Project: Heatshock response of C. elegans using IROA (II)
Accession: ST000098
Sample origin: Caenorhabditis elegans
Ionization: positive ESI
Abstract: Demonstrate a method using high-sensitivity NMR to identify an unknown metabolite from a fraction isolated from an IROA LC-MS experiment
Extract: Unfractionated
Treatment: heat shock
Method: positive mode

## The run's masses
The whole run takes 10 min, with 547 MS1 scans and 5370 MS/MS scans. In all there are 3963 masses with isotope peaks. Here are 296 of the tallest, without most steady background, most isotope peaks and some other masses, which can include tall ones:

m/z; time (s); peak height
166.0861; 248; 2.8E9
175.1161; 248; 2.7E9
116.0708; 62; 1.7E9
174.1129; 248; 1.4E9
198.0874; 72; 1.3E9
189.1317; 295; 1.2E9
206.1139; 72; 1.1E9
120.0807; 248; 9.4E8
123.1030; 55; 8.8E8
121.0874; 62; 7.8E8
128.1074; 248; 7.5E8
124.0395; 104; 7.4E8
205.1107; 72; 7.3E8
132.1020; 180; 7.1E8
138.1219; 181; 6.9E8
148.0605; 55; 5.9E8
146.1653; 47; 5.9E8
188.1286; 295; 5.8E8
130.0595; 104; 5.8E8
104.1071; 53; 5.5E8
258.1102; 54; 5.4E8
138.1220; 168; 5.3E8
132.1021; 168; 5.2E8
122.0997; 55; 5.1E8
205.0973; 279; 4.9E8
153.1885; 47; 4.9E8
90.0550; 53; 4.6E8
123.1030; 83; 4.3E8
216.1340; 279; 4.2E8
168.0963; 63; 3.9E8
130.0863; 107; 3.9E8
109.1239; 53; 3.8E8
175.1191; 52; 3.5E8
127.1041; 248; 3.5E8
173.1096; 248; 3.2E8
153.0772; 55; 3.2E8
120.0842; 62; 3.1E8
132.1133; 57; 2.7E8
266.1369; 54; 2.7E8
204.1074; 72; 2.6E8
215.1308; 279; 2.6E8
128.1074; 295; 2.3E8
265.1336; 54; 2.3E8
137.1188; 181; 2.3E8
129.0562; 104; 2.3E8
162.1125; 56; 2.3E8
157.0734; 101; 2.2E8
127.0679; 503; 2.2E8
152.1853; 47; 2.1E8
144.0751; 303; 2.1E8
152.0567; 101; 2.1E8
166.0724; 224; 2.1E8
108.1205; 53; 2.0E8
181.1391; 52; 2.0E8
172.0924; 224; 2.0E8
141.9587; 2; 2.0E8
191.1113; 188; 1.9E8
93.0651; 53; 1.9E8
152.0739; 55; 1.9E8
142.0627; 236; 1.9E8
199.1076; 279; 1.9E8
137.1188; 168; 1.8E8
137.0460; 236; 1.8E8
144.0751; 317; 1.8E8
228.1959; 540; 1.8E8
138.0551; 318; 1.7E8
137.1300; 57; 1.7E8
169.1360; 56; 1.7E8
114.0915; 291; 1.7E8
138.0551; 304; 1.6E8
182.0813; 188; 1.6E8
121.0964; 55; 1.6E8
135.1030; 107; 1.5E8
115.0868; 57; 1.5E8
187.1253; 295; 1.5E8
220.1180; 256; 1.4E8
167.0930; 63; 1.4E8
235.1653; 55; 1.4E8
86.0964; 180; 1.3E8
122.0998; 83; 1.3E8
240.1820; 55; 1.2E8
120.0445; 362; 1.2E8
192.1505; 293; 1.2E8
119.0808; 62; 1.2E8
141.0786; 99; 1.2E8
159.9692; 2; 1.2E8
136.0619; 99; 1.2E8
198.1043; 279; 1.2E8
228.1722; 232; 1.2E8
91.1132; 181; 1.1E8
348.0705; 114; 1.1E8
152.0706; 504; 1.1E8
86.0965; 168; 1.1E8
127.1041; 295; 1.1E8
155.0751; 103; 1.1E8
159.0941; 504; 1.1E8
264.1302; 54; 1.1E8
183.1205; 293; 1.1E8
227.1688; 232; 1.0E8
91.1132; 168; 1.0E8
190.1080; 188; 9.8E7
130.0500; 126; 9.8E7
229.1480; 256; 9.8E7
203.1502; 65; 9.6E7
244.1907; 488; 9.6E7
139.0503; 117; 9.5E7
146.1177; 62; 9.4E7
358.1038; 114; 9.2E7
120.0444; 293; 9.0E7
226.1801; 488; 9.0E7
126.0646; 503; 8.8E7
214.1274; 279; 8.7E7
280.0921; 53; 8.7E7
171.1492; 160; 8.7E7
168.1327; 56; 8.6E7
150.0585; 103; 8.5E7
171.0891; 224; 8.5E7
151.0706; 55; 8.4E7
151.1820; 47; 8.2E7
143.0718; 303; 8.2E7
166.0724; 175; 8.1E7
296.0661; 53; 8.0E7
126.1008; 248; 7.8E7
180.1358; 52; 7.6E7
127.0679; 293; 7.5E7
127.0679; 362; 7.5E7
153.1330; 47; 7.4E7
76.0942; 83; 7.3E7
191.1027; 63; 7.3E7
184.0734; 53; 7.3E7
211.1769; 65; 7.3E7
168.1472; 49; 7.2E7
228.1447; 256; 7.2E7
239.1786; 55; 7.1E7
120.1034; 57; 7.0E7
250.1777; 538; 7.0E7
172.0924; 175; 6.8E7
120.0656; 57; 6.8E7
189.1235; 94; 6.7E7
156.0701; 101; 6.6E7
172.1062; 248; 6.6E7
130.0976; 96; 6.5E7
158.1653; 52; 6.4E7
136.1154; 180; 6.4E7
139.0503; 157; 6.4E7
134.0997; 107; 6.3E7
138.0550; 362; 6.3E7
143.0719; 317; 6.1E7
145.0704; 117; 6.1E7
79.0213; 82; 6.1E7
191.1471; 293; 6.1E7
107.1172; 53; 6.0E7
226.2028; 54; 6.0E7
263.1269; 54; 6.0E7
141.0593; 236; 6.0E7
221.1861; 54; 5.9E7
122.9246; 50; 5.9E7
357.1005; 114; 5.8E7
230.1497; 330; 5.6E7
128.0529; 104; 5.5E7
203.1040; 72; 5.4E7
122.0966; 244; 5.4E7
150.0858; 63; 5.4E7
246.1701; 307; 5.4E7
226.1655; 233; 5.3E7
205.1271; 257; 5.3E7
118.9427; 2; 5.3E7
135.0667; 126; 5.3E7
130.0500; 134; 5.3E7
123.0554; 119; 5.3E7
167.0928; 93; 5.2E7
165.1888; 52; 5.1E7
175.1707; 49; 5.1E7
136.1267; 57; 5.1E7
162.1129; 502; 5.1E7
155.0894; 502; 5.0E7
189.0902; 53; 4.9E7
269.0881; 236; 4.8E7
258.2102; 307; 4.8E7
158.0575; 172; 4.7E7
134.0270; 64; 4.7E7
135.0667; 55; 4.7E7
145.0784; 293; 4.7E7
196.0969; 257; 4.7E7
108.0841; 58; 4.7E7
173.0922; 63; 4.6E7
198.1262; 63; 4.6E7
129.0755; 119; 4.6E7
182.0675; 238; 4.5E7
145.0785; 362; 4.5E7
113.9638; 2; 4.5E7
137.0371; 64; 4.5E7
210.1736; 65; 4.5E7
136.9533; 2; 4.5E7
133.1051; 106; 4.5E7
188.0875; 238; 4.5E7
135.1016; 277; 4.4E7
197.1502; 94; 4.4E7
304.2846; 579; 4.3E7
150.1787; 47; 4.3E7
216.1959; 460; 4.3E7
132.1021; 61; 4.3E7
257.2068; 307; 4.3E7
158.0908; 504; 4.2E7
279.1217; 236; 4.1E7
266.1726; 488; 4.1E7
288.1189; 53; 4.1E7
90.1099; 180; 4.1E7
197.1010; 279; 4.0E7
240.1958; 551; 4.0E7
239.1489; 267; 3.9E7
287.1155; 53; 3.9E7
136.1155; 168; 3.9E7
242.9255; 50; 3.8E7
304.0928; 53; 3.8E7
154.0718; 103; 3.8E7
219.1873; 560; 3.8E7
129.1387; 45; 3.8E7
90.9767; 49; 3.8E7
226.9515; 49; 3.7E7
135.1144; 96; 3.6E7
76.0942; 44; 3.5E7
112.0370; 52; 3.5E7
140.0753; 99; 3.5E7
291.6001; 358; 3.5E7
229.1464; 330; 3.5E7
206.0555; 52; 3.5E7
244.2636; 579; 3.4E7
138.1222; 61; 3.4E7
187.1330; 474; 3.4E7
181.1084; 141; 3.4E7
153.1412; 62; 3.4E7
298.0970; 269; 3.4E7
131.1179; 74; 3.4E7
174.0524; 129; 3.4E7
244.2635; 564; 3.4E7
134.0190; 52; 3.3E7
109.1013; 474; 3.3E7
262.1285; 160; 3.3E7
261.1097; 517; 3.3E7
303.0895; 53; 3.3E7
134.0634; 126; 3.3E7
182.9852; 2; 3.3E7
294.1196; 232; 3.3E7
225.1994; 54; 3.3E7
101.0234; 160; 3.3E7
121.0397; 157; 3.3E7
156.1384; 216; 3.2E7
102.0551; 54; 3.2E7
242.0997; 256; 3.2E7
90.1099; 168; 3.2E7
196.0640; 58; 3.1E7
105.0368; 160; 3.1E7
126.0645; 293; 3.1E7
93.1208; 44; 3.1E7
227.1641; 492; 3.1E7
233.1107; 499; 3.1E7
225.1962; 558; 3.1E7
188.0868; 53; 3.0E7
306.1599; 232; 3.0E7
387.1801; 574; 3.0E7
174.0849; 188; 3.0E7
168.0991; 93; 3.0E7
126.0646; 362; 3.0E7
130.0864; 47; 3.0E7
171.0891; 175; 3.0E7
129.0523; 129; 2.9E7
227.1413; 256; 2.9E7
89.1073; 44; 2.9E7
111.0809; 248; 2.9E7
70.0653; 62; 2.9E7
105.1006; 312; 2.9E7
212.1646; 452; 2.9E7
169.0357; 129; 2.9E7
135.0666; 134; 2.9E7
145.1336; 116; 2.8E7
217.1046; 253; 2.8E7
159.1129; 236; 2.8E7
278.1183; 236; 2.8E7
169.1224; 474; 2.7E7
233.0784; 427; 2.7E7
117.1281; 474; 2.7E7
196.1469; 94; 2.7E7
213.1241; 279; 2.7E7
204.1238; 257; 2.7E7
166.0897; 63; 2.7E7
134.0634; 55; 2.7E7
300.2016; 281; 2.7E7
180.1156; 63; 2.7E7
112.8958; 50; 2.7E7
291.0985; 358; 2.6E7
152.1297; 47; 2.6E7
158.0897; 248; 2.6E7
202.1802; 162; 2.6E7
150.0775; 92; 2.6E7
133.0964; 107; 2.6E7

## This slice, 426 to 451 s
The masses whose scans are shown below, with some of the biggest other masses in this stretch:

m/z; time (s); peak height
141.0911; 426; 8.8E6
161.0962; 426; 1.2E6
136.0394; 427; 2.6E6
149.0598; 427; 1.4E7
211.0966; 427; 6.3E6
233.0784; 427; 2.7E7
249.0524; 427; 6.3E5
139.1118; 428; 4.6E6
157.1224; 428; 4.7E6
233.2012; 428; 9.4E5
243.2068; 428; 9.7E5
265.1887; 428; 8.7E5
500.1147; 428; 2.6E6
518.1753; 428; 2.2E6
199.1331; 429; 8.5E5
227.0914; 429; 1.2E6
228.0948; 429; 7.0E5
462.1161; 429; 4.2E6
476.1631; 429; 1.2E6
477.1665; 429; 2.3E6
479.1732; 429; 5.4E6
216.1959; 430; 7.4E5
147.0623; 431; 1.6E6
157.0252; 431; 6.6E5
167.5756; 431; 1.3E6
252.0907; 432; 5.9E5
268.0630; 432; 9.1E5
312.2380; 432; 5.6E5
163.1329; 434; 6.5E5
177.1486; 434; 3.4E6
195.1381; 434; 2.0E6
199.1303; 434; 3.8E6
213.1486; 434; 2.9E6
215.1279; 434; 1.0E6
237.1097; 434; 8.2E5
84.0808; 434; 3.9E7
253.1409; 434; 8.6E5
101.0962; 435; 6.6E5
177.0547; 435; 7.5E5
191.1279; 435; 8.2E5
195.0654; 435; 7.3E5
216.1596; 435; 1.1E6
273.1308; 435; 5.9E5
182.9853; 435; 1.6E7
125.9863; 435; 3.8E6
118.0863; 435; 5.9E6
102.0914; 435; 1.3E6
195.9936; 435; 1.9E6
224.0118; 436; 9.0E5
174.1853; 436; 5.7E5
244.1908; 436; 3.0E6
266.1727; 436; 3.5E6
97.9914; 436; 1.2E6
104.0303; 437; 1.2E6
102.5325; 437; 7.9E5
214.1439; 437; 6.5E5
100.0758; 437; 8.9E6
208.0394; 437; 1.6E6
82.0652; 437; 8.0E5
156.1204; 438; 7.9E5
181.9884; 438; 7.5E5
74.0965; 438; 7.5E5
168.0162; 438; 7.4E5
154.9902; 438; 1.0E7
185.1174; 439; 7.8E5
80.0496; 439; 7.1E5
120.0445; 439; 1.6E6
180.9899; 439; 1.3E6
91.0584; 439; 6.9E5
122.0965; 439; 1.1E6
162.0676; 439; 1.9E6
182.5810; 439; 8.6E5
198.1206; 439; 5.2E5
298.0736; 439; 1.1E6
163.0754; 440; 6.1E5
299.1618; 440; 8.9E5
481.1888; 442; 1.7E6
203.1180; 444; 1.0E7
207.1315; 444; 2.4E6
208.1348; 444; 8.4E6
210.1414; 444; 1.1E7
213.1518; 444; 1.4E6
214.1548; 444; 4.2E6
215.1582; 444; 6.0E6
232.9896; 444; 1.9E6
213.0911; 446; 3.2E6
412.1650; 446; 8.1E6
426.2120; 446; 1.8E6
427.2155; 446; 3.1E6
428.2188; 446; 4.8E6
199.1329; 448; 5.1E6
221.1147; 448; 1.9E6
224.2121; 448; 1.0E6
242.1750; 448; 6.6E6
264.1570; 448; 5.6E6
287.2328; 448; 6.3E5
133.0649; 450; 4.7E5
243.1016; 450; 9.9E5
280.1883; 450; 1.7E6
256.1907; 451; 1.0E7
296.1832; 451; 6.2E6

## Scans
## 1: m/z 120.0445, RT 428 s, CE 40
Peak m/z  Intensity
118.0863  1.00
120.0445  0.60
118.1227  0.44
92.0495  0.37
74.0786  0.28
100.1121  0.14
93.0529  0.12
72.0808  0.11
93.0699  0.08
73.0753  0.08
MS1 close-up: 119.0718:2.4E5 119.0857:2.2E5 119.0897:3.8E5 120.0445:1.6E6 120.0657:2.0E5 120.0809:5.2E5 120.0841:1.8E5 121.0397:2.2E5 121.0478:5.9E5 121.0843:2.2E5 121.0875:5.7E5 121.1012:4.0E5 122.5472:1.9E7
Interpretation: Mass differences fit CO to 92.0495. Fragments with one fitting formula: 92.0495 C6H6N+.

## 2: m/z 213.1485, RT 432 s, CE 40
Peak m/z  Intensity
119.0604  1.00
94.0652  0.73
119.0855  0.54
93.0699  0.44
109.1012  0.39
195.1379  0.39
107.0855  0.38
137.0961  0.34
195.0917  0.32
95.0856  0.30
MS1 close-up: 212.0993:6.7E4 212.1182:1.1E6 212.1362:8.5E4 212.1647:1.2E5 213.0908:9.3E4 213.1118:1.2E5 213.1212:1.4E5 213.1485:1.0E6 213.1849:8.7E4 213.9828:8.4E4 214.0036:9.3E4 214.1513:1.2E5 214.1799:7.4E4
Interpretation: Likely formula C12H20O3 ([M+H]+, ion C12H21O3+).
Peak formulas, by exact mass:
  195.1379: C12H19O2+
  137.0961: C9H13O+
  119.0855: C9H11+
  109.1012: C8H13+
  107.0855: C8H11+
  95.0856: C7H11+
  93.0699: C7H9+

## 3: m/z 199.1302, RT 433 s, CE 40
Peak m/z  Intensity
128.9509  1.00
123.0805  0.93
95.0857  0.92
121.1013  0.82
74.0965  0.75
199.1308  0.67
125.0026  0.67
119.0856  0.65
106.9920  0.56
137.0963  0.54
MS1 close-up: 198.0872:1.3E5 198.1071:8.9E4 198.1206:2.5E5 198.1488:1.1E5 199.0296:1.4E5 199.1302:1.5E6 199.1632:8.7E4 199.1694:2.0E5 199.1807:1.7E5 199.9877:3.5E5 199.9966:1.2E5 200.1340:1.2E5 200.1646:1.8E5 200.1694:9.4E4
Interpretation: Fragments with one fitting formula: 123.0805 C8H11O+, 74.0965 C4H12N+.

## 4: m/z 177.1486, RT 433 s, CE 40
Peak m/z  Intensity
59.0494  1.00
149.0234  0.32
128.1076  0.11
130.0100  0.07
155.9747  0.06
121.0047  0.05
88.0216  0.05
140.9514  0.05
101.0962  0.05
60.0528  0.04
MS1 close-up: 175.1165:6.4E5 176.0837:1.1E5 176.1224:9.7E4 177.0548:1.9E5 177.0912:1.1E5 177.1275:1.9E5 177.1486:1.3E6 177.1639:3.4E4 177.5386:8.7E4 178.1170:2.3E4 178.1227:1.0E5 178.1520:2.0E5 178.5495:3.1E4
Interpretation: Tentative composition C9H21O3+. The call may need more than this one scan.
Peak formulas, by exact mass:
  101.0962: C6H13O+
  59.0494: C3H7O+

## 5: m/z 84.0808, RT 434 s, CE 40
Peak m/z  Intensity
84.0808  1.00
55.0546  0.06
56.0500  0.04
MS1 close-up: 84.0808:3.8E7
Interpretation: The ion is C5H10N+. Possibly formed in the source.
Peak formulas, by exact mass:
  84.0808: precursor
  56.0500: C3H6N+
  55.0546: C4H7+

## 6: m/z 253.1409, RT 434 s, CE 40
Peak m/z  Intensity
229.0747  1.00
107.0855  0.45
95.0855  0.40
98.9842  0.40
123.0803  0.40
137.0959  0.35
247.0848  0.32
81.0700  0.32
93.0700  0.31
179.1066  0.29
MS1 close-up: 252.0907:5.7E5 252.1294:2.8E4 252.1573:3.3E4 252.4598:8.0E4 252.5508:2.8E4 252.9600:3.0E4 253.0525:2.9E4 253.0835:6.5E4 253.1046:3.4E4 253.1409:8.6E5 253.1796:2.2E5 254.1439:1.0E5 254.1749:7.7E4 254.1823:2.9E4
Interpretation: Tentative composition C12H22NaO4+. The call may need more than this one scan.
Peak formulas, by exact mass:
  179.1066: C11H15O2+
  137.0959: C9H13O+
  123.0803: C8H11O+
  107.0855: C8H11+
  95.0855: C7H11+
  93.0700: C7H9+
  81.0700: C6H9+

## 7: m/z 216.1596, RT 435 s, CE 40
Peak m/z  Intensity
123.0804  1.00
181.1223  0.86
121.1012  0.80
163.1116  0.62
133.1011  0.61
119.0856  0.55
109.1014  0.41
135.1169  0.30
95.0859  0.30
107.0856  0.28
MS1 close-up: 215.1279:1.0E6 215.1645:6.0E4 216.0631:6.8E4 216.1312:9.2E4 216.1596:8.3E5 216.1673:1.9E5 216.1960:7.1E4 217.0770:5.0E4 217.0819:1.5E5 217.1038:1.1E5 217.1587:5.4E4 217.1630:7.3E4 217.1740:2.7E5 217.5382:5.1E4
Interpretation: The ion is C11H22NO3+.
Peak formulas, by exact mass:
  181.1223: C11H17O2+
  163.1116: C11H15O+
  135.1169: C10H15+
  133.1011: C10H13+
  123.0804: C8H11O+
  121.1012: C9H13+
  119.0856: C9H11+
  109.1014: C8H13+
  107.0856: C8H11+
  95.0859: C7H11+

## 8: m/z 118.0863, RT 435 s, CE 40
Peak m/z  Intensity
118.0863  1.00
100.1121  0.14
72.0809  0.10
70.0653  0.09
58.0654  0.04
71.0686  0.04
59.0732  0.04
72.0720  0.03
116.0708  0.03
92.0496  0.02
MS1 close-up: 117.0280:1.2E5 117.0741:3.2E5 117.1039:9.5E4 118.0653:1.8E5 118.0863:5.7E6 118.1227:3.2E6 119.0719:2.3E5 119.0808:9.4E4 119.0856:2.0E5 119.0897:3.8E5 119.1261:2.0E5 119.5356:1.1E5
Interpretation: The ion is C5H12NO2+. Class: Carboxylic acids and derivatives.
Peak formulas, by exact mass:
  118.0863: precursor
  72.0809: C4H10N+
  70.0653: C4H8N+
  58.0654: C3H8N+

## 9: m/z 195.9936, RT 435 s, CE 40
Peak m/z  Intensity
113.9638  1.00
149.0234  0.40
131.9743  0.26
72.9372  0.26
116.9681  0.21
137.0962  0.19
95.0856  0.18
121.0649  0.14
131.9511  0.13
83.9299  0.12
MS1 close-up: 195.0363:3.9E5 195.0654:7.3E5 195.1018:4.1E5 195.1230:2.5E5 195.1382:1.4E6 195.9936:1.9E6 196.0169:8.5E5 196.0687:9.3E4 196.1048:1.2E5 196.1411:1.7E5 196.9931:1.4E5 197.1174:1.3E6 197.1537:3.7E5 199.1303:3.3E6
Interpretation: Reads as inorganic or metal-containing ion. A better scan would help confirm this.

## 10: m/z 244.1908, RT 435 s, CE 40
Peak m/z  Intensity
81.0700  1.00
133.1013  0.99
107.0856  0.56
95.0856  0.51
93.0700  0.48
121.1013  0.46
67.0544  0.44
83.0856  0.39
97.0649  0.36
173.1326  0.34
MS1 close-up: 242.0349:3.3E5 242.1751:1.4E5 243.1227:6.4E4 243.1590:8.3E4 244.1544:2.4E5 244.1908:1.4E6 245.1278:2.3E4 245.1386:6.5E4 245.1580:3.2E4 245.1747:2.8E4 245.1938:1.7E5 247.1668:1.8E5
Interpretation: The ion is C13H26NO3+.
Peak formulas, by exact mass:
  173.1326: C13H17+
  133.1013: C10H13+
  121.1013: C9H13+
  107.0856: C8H11+
  97.0649: C6H9O+
  95.0856: C7H11+
  93.0700: C7H9+
  83.0856: C6H11+
  81.0700: C6H9+
  67.0544: C5H7+

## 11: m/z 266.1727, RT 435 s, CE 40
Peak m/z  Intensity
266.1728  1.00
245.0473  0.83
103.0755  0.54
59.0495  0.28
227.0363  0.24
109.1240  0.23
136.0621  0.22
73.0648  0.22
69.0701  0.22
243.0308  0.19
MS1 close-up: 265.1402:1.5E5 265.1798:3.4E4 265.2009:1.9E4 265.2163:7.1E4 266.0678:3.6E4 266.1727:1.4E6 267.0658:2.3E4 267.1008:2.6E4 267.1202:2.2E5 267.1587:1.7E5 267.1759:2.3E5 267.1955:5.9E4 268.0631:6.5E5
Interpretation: The ion is C13H25NNaO3+. Another ion of the same compound would help confirm this.
Peak formulas, by exact mass:
  266.1728: precursor
  103.0755: C5H11O2+
  73.0648: C4H9O+
  69.0701: C5H9+
  59.0495: C3H7O+

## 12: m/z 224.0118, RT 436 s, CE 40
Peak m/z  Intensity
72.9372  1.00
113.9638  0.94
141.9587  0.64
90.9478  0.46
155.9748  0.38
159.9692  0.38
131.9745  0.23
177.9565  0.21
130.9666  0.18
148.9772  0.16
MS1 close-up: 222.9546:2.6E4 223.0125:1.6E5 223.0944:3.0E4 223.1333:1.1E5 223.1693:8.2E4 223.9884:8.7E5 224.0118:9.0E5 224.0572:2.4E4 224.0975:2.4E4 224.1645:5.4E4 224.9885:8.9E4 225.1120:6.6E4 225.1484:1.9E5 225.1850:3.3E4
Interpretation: Reads as inorganic or metal-containing ion. The spectrum may be mixed.

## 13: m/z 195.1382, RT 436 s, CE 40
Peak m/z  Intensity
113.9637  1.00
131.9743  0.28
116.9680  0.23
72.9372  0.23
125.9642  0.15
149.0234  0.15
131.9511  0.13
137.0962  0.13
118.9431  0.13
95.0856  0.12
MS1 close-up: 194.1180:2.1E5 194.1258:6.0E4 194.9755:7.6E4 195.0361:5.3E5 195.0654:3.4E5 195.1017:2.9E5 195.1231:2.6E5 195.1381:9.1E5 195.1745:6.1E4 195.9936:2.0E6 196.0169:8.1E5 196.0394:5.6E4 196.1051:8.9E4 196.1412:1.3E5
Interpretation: Likely formula C12H18O2 ([M+H]+, ion C12H19O2+). Some main peaks are unassigned, so the spectrum may be mixed. The spectrum may be mixed.

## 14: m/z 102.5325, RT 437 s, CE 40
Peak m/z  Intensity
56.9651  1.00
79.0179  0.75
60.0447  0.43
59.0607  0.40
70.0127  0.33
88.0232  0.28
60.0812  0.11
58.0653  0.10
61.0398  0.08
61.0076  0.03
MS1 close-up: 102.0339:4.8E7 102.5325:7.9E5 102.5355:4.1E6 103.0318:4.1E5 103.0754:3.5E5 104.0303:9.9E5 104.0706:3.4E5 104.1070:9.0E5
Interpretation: No confident match or formula. The spectrum may be mixed.

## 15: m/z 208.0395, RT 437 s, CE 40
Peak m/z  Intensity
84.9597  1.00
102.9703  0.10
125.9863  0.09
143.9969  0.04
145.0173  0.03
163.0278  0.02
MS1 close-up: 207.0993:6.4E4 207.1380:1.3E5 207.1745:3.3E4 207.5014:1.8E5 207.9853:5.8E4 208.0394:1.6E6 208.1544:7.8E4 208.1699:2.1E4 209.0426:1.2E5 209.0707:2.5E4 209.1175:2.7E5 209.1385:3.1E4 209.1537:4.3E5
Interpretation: Reads as inorganic or metal-containing ion.

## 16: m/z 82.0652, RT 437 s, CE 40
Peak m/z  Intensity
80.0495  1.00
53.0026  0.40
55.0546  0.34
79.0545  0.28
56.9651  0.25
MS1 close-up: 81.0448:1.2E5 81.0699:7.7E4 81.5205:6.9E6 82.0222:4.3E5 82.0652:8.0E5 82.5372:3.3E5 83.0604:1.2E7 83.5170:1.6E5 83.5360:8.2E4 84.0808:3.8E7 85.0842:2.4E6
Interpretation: The ion is C5H8N+. The spectrum may be mixed.

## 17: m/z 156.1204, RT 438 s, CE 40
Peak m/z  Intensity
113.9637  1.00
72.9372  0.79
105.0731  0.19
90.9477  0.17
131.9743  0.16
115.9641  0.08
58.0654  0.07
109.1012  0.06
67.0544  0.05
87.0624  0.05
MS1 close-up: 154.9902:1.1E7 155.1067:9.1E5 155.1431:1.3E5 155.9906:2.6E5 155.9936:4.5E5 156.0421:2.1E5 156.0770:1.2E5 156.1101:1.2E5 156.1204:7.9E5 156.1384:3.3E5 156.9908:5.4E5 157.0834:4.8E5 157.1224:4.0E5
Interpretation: Not annotated. The spectrum may be mixed.

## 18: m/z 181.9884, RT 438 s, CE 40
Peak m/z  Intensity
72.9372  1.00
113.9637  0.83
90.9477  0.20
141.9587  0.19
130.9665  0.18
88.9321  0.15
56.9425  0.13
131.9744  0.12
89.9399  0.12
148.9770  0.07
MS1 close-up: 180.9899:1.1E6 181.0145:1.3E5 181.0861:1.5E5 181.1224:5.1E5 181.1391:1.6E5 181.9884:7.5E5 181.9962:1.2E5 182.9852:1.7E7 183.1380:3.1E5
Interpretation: Reads as inorganic or metal-containing ion.

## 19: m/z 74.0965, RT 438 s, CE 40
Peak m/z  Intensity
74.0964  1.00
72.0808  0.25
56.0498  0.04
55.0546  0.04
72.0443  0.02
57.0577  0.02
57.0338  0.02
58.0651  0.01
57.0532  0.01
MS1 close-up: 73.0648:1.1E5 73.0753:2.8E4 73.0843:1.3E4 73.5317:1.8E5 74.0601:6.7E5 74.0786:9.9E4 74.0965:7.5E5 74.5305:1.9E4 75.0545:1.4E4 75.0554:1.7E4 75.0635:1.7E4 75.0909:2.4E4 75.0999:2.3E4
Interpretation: The ion is C4H12N+. The spectrum may be mixed.

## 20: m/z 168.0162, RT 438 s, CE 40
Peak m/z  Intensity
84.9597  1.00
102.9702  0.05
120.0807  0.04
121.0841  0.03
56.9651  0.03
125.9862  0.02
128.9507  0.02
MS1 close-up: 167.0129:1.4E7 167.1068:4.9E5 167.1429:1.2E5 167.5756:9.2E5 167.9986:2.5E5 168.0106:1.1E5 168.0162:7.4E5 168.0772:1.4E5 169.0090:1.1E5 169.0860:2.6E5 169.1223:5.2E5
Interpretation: Reads as inorganic or metal-containing ion. The spectrum may be mixed.

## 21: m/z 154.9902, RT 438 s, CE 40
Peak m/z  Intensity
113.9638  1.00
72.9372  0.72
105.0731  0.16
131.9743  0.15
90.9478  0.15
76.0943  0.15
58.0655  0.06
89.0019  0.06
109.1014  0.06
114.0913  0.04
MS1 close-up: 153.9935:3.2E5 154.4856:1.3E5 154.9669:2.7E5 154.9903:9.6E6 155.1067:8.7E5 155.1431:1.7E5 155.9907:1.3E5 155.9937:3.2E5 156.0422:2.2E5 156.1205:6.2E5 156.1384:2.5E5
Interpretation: Reads as inorganic or metal-containing ion.

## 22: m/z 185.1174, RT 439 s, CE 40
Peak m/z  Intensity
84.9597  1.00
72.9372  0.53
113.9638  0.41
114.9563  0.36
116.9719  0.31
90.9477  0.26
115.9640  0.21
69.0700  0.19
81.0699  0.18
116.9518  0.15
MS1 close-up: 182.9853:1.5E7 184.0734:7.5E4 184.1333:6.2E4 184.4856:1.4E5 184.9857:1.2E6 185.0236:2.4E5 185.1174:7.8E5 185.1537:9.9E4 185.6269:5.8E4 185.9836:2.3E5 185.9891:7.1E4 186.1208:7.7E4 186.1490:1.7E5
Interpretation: Tentative composition C10H17O3+. The call may need more than this one scan. Some main peaks are unassigned, so the spectrum may be mixed. The spectrum may be mixed.

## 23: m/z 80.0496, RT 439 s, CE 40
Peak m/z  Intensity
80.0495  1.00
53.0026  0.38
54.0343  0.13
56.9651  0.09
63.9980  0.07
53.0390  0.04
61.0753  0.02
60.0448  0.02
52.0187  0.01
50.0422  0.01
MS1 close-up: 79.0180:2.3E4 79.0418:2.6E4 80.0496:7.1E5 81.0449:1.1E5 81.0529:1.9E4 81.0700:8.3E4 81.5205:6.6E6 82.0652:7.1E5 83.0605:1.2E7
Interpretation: Tentative composition C5H6N+. The call may need more than this one scan.

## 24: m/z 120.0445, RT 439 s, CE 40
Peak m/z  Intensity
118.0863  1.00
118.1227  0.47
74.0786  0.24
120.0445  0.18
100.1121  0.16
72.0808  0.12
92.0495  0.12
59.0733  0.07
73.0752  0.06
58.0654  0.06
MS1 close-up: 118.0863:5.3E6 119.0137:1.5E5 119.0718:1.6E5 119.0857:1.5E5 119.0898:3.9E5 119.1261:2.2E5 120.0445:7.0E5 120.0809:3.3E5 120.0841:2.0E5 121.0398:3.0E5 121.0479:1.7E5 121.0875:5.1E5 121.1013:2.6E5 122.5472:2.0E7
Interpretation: Fragments with one fitting formula: 92.0495 C6H6N+, 58.0654 C3H8N+. The spectrum may be mixed.

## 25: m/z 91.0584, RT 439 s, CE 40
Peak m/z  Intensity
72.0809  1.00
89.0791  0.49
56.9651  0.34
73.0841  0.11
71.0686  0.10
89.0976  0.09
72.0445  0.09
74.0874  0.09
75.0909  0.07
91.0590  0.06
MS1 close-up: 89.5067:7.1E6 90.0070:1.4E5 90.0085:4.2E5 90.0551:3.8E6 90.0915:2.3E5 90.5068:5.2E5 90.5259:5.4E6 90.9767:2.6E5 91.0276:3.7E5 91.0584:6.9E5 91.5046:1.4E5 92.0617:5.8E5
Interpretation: Tentative composition C3H8NO2+. What was isolated is the M+1 isotope of that ion. The spectrum may be mixed.

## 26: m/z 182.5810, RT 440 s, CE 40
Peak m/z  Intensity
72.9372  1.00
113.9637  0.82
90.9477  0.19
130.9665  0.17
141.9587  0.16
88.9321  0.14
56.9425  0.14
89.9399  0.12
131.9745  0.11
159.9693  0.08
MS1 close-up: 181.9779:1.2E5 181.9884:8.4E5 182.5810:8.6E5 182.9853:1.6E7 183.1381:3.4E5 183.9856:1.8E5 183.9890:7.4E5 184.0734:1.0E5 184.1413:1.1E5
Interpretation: Reads as inorganic or metal-containing ion. The spectrum may be mixed.

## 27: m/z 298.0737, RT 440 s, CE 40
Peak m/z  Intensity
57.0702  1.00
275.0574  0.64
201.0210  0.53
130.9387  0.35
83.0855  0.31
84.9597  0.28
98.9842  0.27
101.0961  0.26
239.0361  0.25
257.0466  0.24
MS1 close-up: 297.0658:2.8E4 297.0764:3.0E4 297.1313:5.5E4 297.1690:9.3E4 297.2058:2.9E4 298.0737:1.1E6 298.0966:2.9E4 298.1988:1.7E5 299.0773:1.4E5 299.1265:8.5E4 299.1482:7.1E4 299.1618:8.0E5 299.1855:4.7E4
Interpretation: Fragments with one fitting formula: 101.0961 C6H13O+, 83.0855 C6H11+, 57.0702 C4H9+.

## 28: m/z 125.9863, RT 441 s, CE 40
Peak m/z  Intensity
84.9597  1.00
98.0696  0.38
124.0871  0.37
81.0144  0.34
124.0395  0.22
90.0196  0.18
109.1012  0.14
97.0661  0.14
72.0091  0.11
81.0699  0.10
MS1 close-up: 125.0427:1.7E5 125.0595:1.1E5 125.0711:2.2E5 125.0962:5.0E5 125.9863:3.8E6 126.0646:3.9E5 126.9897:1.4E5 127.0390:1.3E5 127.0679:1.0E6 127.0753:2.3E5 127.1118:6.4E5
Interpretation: Unknown.

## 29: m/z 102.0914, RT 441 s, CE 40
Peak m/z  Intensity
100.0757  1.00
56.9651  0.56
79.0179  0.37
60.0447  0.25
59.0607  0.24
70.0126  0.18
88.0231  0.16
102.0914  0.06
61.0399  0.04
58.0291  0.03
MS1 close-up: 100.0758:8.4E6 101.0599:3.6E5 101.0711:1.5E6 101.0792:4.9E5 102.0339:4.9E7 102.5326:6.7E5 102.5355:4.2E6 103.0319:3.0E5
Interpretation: The ion is C5H12NO+. Some main peaks are unassigned, so the spectrum may be mixed. The spectrum may be mixed.

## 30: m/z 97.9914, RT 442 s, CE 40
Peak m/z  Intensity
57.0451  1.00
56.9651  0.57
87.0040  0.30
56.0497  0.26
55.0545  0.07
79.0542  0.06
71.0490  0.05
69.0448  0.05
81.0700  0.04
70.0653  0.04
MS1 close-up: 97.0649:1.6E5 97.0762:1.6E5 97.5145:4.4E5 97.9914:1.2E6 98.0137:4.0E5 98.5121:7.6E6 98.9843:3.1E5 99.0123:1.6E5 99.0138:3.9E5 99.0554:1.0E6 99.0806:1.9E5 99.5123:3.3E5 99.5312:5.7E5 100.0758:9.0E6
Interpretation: No annotation. The spectrum may be mixed.

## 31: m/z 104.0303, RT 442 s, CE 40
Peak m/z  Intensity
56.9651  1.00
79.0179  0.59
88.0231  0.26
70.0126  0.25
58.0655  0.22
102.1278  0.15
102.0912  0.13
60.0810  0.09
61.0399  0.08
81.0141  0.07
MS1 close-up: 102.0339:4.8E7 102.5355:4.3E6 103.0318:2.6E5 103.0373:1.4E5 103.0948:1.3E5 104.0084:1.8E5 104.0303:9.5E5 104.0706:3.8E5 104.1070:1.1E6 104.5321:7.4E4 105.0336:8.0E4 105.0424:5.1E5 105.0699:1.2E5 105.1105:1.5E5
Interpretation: No annotation. The spectrum may be mixed.

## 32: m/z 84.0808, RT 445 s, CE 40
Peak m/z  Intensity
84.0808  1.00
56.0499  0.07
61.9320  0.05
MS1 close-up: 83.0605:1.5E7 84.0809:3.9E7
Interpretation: Likely formula C5H9N ([M+H]+, ion C5H10N+).
Structure candidates for C5H9N [M+H]+, most likely first:
  Pentanenitrile, CCCCC#N: 0.08
  2-Methylbutyronitrile, CCC(C)C#N: 0.06
  not listed: 0.86
Peak formulas, by exact mass:
  84.0808: precursor
  56.0499: C3H6N+

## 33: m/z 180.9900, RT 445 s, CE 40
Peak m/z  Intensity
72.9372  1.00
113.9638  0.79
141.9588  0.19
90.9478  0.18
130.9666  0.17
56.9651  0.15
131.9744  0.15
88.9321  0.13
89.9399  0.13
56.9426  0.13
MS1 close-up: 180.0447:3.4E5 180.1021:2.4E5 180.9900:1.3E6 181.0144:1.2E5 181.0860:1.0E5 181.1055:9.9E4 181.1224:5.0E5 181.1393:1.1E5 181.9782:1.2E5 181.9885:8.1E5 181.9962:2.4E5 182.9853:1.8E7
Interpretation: Reads as inorganic or metal-containing ion.

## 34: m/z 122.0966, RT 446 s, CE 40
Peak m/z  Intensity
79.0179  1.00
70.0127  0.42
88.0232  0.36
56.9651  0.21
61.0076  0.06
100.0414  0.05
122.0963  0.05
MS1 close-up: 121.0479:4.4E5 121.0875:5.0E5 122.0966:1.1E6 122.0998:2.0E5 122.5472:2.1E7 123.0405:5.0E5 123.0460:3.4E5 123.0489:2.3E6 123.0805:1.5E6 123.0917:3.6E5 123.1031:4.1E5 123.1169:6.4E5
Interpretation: Tentative composition C8H12N+. The call may need more than this one scan. Some main peaks are unassigned, so the spectrum may be mixed. The spectrum may be mixed.

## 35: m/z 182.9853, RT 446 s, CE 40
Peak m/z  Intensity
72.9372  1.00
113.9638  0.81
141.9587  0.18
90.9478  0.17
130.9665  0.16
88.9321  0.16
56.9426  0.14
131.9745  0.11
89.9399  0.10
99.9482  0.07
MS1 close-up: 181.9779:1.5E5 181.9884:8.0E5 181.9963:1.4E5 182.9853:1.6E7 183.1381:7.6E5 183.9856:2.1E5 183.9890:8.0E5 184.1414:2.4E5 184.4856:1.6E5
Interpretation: Reads as inorganic or metal-containing ion.

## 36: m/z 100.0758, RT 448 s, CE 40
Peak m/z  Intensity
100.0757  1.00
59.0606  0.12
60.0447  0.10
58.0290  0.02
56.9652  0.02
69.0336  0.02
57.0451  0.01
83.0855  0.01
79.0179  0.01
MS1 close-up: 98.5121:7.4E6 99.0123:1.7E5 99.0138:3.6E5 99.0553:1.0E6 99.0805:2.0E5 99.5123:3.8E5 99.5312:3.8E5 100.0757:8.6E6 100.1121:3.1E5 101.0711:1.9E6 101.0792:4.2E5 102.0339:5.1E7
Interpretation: The ion is C5H10NO+.

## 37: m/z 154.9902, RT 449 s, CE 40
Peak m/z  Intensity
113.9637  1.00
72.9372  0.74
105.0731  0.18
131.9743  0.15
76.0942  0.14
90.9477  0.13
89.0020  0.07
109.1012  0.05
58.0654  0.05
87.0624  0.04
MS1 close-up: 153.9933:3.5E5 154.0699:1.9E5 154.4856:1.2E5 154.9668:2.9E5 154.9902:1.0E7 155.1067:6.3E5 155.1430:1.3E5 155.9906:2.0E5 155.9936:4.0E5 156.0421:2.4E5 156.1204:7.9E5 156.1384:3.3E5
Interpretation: Reads as inorganic or metal-containing ion.

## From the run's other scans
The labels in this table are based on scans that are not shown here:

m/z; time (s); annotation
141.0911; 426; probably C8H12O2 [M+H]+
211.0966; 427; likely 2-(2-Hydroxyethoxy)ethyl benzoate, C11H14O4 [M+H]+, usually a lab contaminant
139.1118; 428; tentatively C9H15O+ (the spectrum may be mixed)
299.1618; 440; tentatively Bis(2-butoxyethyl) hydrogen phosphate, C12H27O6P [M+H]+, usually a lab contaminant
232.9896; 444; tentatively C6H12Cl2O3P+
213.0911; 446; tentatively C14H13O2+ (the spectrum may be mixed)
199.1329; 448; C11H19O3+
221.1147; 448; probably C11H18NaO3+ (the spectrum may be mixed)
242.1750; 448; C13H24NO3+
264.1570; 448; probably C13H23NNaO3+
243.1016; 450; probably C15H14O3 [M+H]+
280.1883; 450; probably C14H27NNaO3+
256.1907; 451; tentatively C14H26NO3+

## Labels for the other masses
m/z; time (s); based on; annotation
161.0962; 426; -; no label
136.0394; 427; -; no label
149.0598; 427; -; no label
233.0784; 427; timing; probably [M+Na]+ of the molecule that gives 211.0966 (likely 2-(2-Hydroxyethoxy)ethyl benzoate), usually a lab contaminant
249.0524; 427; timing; probably [M+K]+ of the molecule that gives 211.0966 (likely 2-(2-Hydroxyethoxy)ethyl benzoate), usually a lab contaminant
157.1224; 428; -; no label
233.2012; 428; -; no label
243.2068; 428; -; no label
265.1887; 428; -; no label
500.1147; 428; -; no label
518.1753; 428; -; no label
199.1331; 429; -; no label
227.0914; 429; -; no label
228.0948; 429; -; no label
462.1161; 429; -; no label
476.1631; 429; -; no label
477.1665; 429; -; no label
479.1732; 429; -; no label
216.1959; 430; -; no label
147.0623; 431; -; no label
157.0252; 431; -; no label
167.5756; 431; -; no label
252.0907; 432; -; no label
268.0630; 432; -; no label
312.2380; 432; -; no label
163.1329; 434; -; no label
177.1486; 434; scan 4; tentatively C9H21O3+
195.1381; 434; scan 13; probably C12H18O2 [M+H]+ (the spectrum may be mixed)
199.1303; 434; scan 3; no label
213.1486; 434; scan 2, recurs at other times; probably C12H20O3 [M+H]+ (perhaps background, or a peak's tail)
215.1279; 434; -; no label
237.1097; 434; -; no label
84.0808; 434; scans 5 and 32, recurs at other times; probably C5H9N [M+H]+ (perhaps background, or a peak's tail)
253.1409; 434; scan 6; tentatively C12H22NaO4+
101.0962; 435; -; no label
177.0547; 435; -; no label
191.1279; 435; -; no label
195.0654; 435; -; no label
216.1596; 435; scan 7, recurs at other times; C11H22NO3+ (perhaps background, or a peak's tail)
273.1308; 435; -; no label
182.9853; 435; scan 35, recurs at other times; probably an inorganic or metal-containing ion (perhaps background, or a peak's tail)
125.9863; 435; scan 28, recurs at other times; no label (perhaps background, or a peak's tail)
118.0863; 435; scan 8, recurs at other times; C5H12NO2+ (perhaps background, or a peak's tail)
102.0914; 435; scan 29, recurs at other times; probably C5H12NO+ (the spectrum may be mixed) (perhaps background, or a peak's tail)
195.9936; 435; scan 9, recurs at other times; probably an inorganic or metal-containing ion (perhaps background, or a peak's tail)
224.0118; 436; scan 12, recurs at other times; probably an inorganic or metal-containing ion (perhaps background, or a peak's tail)
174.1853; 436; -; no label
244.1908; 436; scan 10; C13H26NO3+
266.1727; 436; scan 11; probably C13H25NNaO3+
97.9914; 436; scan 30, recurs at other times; no label (perhaps background, or a peak's tail)
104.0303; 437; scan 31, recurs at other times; no label (perhaps background, or a peak's tail)
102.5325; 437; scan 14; no label
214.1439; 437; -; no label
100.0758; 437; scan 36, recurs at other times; probably C5H10NO+ (perhaps background, or a peak's tail)
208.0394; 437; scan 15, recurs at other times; probably an inorganic or metal-containing ion (perhaps background, or a peak's tail)
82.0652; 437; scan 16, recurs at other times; probably C5H8N+ (the spectrum may be mixed) (perhaps background, or a peak's tail)
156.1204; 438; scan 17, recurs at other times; no label (perhaps background, or a peak's tail)
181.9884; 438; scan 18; probably an inorganic or metal-containing ion
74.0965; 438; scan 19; probably C4H12N+ (the spectrum may be mixed)
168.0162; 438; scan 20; probably an inorganic or metal-containing ion
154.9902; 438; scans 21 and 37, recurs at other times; probably an inorganic or metal-containing ion (perhaps background, or a peak's tail)
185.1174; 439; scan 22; tentatively C10H17O3+ (the spectrum may be mixed)
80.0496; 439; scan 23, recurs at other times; tentatively C5H6N+ (perhaps background, or a peak's tail)
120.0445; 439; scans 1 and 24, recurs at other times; no label (perhaps background, or a peak's tail)
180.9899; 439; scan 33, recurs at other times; probably an inorganic or metal-containing ion (perhaps background, or a peak's tail)
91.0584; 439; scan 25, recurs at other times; perhaps an isotope peak of C3H8NO2+ (perhaps background, or a peak's tail)
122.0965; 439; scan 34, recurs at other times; tentatively C8H12N+ (the spectrum may be mixed) (perhaps background, or a peak's tail)
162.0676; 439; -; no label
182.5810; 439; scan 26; probably an inorganic or metal-containing ion
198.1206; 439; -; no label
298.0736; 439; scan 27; no label
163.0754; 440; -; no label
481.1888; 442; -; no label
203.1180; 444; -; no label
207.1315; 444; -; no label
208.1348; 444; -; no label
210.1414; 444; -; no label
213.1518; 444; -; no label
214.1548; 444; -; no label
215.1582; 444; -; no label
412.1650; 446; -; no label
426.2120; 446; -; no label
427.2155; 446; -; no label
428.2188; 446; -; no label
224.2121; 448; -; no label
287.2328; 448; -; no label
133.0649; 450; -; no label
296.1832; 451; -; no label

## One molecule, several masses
- At 427 s, 3 masses probably come from one molecule, likely 2-(2-Hydroxyethoxy)ethyl benzoate (C11H14O4), usually a lab contaminant: 211.0966 [M+H]+, 233.0784 [M+Na]+ and 249.0524 [M+K]+.